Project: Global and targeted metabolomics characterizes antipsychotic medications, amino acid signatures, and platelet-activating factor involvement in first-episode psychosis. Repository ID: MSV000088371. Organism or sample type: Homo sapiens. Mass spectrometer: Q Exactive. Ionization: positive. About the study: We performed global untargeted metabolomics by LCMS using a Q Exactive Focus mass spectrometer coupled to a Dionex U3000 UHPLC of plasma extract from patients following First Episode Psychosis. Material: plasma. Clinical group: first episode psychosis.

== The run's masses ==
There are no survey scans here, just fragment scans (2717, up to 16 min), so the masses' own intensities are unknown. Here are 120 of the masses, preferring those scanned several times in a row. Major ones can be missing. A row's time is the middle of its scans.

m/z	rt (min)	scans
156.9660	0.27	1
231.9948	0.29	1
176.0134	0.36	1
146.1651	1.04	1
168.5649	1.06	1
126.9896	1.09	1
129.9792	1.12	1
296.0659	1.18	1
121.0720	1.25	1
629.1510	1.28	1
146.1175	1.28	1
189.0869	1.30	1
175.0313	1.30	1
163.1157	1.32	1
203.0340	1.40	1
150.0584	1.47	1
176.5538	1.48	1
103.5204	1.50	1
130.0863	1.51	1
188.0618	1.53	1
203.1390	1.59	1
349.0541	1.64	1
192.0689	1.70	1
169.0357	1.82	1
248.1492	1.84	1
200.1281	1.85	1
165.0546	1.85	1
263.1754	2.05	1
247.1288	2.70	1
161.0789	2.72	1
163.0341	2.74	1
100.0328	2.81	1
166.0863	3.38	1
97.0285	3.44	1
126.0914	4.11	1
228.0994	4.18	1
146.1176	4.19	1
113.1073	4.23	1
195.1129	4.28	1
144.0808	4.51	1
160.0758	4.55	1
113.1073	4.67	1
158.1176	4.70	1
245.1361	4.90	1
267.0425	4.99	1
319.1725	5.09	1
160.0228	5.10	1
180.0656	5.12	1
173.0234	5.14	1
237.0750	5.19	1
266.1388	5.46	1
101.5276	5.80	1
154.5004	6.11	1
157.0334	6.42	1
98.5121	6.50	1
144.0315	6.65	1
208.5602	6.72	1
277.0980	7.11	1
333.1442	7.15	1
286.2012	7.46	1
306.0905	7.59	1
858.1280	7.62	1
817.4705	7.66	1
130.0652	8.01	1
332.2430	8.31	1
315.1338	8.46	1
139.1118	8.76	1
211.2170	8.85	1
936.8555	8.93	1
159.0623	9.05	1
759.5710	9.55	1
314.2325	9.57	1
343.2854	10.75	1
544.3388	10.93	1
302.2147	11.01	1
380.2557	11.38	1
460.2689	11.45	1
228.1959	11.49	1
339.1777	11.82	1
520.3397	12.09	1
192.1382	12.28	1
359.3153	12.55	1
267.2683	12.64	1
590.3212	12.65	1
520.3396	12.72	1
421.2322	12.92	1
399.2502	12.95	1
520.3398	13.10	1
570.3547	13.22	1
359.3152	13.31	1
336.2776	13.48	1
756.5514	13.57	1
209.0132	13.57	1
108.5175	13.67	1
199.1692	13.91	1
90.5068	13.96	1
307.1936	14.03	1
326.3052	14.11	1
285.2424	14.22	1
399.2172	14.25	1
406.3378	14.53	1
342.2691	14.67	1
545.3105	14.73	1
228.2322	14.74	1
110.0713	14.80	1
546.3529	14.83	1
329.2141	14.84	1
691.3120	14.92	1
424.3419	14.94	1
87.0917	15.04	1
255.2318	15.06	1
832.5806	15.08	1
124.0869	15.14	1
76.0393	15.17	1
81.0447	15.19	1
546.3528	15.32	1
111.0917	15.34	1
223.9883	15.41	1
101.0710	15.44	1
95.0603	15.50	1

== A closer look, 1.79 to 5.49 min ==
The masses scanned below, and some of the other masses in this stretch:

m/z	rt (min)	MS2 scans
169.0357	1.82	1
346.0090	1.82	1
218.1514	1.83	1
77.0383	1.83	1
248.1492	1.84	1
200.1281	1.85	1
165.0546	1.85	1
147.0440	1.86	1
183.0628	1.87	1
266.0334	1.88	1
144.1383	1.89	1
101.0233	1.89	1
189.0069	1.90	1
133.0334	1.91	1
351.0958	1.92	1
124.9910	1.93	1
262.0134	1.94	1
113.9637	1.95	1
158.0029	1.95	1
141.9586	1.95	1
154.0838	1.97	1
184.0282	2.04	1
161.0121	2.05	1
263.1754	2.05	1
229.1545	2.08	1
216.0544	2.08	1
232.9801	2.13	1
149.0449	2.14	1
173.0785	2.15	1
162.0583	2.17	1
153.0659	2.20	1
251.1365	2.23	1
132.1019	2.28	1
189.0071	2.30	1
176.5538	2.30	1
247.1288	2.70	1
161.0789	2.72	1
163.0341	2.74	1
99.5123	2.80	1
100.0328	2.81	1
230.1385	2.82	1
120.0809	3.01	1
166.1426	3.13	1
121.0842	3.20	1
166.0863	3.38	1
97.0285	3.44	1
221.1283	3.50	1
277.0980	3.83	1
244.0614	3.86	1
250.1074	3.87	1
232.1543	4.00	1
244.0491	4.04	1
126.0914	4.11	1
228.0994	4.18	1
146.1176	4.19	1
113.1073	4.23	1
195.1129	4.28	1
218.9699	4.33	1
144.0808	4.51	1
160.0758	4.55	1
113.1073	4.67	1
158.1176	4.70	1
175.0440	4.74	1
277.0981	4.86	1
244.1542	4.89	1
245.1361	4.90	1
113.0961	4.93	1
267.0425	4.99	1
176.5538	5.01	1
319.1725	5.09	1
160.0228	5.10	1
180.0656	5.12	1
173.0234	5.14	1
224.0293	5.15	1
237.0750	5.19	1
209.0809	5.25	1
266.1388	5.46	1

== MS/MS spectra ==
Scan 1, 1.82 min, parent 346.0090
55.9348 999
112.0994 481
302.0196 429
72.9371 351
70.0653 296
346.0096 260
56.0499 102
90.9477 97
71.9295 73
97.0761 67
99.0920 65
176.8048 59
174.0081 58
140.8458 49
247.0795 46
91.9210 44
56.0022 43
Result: Reads as iron adduct ion (FeC10H14N2O8+). Confidence 0.52.

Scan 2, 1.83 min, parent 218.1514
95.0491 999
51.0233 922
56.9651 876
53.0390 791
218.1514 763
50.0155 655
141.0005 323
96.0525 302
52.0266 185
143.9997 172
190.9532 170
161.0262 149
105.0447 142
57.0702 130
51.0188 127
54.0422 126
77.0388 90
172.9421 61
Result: Ion C12H21NNaO+, likely [M+Na]+ of C12H21NO; structure open. Another ion of the same compound would help confirm this. Confidence 0.75.
Assigned peaks:
  50.0155 = C4H2+•
  51.0233 = C4H3+
  53.0390 = C4H5+
  57.0702 = C4H9+
  77.0388 = C6H5+
  95.0491 = C6H7O+
  218.1514 = C12H21NNaO+ precursor

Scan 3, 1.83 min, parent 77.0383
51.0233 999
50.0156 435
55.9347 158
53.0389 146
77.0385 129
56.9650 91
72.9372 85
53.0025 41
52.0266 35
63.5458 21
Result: [M+H-H2O]+ of C6H6O; best candidate, uncertain: Phenol, Oc1ccccc1. Confidence 0.68.
Candidates for C6H6O [M+H-H2O]+, with the chance of each:
  Phenol, Oc1ccccc1 68%
  something else 32%
Assigned peaks:
  50.0156 = C4H2+•
  51.0233 = C4H3+ loss of C2H2
  77.0385 = C6H5+ precursor

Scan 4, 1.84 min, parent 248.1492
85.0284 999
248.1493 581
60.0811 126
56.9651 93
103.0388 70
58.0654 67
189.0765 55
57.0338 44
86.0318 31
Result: CAR 4:0;O, C11H21NO5, [M+H]+; acylcarnitine by its class-specific fragments.
Assigned peaks:
  57.0338 = C3H5O+
  58.0654 = C3H8N+
  60.0811 = C3H10N+
  85.0284 = C4H5O2+
  103.0388 = C4H7O3+
  189.0765 = C8H13O5+ loss of C3H9N
  248.1493 = C11H22NO5+ precursor

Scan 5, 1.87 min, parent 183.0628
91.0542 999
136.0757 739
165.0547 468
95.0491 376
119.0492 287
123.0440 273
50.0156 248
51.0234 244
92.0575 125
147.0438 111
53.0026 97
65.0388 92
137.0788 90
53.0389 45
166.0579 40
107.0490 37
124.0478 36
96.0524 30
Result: Unknown.

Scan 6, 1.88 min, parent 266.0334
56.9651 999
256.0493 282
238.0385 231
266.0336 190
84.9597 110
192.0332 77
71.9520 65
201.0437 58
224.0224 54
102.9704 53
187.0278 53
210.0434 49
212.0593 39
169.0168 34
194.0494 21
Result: Reads as calcium adduct ion (CaC10H12NO5+). Confidence 0.93.

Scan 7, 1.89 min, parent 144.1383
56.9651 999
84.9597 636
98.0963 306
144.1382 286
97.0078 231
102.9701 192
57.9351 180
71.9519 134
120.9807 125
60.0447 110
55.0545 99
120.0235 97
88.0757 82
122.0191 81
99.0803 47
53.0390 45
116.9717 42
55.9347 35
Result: Ion formula probably C8H18NO+. The call may need more than this one scan. Much of the strong signal is not assigned to this ion.

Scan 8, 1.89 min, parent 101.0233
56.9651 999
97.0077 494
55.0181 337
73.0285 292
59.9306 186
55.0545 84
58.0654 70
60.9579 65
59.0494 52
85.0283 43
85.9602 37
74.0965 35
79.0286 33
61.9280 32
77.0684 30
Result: The ion is C4H5O3+. Much of the strong signal is not assigned to this ion.

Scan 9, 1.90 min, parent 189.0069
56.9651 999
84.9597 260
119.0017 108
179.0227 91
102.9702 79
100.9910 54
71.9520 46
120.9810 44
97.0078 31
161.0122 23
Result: Reads as calcium adduct ion (CaC5H9O5+). Confidence 0.97.

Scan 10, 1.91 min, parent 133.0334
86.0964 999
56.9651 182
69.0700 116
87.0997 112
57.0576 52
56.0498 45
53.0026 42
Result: Low-mass fragments fit 69.0700 C5H9+.

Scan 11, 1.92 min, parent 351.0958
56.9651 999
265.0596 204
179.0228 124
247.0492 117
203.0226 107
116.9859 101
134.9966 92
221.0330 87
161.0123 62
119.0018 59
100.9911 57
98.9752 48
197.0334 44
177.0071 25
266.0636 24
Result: Reads as calcium adduct ion (CaC12H23O9+). Confidence 0.61.

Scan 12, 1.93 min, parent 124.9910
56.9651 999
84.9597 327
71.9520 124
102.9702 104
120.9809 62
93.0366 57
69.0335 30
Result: Reads as inorganic or metal-containing ion. Confidence 0.80.

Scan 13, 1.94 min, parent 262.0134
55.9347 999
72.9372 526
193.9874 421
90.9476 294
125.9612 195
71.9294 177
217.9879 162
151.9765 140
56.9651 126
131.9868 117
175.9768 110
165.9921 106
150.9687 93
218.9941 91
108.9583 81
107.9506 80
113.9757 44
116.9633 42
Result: Reads as inorganic or metal-containing ion. Confidence 0.80.

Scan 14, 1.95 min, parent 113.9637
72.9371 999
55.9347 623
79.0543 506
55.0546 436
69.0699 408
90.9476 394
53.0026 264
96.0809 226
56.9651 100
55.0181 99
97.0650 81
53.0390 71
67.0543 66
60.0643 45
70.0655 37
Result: Reads as iron adduct ion (FeC2H4NO+). Confidence 0.93.

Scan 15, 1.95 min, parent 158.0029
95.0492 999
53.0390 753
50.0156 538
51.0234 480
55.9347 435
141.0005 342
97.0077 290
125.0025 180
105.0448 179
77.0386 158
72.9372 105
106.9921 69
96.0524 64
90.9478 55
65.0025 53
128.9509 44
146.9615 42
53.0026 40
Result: No confident match or formula.

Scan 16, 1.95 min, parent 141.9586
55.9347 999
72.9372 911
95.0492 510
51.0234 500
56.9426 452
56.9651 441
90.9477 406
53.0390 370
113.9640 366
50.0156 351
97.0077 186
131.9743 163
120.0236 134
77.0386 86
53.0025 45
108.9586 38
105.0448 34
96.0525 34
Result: Reads as iron adduct ion (FeC3H4NO2+). Confidence 0.97.

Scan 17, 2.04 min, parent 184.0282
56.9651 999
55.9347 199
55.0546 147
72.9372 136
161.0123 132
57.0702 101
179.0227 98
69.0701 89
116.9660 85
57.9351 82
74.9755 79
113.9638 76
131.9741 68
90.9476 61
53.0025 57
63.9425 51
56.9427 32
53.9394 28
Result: Low-mass fragments fit 55.0546 C4H7+.

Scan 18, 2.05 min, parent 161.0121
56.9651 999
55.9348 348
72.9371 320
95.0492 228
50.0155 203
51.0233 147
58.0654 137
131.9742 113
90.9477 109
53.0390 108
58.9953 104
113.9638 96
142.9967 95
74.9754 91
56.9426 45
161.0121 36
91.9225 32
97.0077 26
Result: Low-mass fragments fit 53.0390 C4H5+, 51.0233 C4H3+.

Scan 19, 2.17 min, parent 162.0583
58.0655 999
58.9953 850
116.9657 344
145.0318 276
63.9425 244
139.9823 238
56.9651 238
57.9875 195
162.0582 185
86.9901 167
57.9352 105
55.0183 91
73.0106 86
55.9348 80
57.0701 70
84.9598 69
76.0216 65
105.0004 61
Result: Ion C6H12NO2S+, likely [M+H]+ of C6H11NO2S; structure open. Confidence 0.99.
Assigned peaks:
  55.0183 = C3H3O+
  57.0701 = C4H9+
  58.0655 = C3H8N+
  58.9953 = C2H3S+
  73.0106 = C3H5S+ loss of C3H7NO2
  76.0216 = C2H6NS+ loss of C4H6O2
  86.9901 = C3H3OS+ loss of C3H9NO
  105.0004 = C3H5O2S+ loss of C3H7N
  145.0318 = C6H9O2S+ loss of NH3
  162.0582 = C6H12NO2S+ precursor

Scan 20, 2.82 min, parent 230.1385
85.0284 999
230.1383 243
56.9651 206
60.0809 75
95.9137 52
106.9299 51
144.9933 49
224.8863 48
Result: The ion is C11H20NO4+. This scan alone may not settle the call. Confidence 0.98.
Assigned peaks:
  60.0809 = C3H10N+
  85.0284 = C4H5O2+
  230.1383 = C11H20NO4+ precursor

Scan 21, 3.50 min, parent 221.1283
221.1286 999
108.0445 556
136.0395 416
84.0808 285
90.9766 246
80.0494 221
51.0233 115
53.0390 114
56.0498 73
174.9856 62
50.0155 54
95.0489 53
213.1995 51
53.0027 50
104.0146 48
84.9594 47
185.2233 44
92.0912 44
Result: Ion C12H17N2O2+, likely [M+H]+ of C12H16N2O2; structure open. Confidence 0.94.
Candidates for C12H16N2O2 [M+H]+, with the chance of each:
  4-(piperidin-1-ylamino)benzoic acid, O=C(O)c1ccc(NN2CCCCC2)cc1 6%
  1-[(2-nitrophenyl)methyl]piperidine, O=[N+]([O-])c1ccccc1CN1CCCCC1 5%
  something else 89%
Assigned peaks:
  51.0233 = C4H3+
  53.0027 = C3HO+
  53.0390 = C4H5+
  56.0498 = C3H6N+
  80.0494 = C5H6N+
  84.0808 = C5H10N+
  95.0489 = C6H7O+
  108.0445 = C6H6NO+
  136.0395 = C7H6NO2+ loss of C5H11N
  221.1286 = C12H17N2O2+ precursor

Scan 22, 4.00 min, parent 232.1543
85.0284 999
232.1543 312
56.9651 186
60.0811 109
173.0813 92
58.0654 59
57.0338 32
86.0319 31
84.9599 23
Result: CAR 4:0, C11H22NO4, [M]+ (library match).
Assigned peaks:
  57.0338 = C3H5O+
  58.0654 = C3H8N+
  60.0811 = C3H10N+
  85.0284 = C4H5O2+
  173.0813 = C8H13O4+ loss of C3H9N
  232.1543 = C11H22NO4+ precursor

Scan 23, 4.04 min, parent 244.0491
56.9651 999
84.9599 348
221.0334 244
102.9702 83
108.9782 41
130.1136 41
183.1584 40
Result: Reads as inorganic or metal-containing ion. Confidence 0.80.

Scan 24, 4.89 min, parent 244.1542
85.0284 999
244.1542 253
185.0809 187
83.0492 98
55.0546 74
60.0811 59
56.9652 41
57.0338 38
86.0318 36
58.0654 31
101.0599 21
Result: C12H22NO4, seen as [M]+: CAR 5:1.
Assigned peaks:
  55.0546 = C4H7+
  57.0338 = C3H5O+
  58.0654 = C3H8N+
  60.0811 = C3H10N+
  83.0492 = C5H7O+
  85.0284 = C4H5O2+
  101.0599 = C5H9O2+
  185.0809 = C9H13O4+ loss of C3H9N
  244.1542 = C12H22NO4+ precursor

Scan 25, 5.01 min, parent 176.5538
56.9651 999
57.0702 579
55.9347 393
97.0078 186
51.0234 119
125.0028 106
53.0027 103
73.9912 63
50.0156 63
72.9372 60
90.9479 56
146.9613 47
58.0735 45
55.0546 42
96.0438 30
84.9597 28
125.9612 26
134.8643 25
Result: No confident match or formula.

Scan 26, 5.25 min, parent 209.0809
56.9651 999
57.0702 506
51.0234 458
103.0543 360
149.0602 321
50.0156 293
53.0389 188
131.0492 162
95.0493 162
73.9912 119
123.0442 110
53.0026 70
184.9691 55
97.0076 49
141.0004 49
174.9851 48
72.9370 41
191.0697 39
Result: The ion is C11H13O4+. Confidence 1.00.
Assigned peaks:
  50.0156 = C4H2+•
  51.0234 = C4H3+
  53.0026 = C3HO+
  53.0389 = C4H5+
  57.0702 = C4H9+
  95.0493 = C6H7O+
  103.0543 = C8H7+
  123.0442 = C7H7O2+ loss of C4H6O2
  131.0492 = C9H7O+ loss of C2H6O3
  149.0602 = C9H9O2+ loss of C2H4O2

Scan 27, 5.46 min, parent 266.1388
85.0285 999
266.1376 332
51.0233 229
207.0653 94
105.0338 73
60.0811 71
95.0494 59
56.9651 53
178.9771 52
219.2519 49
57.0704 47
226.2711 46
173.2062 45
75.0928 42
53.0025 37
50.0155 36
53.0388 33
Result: The ion is C14H20NO4+. Confidence 1.00.
Assigned peaks:
  51.0233 = C4H3+
  57.0704 = C4H9+
  60.0811 = C3H10N+
  85.0285 = C4H5O2+
  95.0494 = C6H7O+
  105.0338 = C7H5O+
  207.0653 = C11H11O4+ loss of C3H9N
  266.1376 = C14H20NO4+ precursor

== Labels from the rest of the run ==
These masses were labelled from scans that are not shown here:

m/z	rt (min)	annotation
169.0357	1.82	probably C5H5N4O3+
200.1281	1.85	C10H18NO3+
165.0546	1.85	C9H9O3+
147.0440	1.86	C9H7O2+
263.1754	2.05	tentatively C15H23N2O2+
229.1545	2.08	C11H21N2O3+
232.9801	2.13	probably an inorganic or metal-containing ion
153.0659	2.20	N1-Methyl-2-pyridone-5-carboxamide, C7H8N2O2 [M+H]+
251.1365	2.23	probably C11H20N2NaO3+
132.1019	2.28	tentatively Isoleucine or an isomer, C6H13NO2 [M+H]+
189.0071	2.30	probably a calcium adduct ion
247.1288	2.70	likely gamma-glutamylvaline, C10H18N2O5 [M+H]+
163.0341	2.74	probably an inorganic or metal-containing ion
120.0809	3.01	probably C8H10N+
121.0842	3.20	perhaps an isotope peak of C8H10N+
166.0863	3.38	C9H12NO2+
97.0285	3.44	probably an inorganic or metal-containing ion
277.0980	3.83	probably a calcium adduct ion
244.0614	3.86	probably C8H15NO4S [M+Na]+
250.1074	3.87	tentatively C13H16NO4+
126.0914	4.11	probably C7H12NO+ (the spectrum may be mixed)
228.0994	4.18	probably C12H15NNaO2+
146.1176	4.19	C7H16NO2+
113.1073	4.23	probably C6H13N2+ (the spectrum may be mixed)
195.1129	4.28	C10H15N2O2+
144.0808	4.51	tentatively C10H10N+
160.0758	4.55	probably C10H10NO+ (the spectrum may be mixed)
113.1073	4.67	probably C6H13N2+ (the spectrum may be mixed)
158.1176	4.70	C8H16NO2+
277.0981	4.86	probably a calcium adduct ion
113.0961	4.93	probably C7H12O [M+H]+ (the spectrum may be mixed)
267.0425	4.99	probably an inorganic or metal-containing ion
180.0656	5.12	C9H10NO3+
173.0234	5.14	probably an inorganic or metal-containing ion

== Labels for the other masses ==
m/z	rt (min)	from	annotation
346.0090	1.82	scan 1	probably an iron adduct ion
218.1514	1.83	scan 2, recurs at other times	probably C12H21NO [M+Na]+ (perhaps background, or a peak's tail)
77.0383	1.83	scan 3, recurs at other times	tentatively Phenol, C6H6O [M+H-H2O]+ (perhaps background, or a peak's tail)
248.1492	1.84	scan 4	CAR 4:0;O, C11H21NO5 [M+H]+
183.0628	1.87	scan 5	no label
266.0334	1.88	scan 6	probably a calcium adduct ion
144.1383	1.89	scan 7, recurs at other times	tentatively C8H18NO+ (the spectrum may be mixed) (perhaps background, or a peak's tail)
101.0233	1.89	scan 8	probably C4H5O3+ (the spectrum may be mixed)
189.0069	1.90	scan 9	probably a calcium adduct ion
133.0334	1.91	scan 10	no label
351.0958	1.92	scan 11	probably a calcium adduct ion
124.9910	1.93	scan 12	probably an inorganic or metal-containing ion
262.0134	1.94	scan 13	probably an inorganic or metal-containing ion
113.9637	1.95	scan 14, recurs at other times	probably an iron adduct ion (perhaps background, or a peak's tail)
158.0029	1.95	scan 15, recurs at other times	no label (perhaps background, or a peak's tail)
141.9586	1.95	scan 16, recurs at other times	probably an iron adduct ion (perhaps background, or a peak's tail)
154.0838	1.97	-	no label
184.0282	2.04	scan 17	no label
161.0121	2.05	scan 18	no label
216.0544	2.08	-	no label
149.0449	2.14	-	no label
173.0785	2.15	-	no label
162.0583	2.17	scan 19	probably C6H11NO2S [M+H]+
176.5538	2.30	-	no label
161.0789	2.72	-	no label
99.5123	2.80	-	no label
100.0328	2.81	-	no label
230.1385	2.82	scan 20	probably C11H20NO4+
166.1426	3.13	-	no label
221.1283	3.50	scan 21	probably C12H16N2O2 [M+H]+
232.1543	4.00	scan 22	putatively CAR 4:0, C11H22NO4 [M]+
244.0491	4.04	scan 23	probably an inorganic or metal-containing ion
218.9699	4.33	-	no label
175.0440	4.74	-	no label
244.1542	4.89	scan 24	putatively CAR 5:1, C12H22NO4 [M]+
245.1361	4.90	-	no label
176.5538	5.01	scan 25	no label
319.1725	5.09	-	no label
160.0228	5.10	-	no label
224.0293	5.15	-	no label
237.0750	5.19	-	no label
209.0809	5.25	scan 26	C11H13O4+
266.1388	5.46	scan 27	C14H20NO4+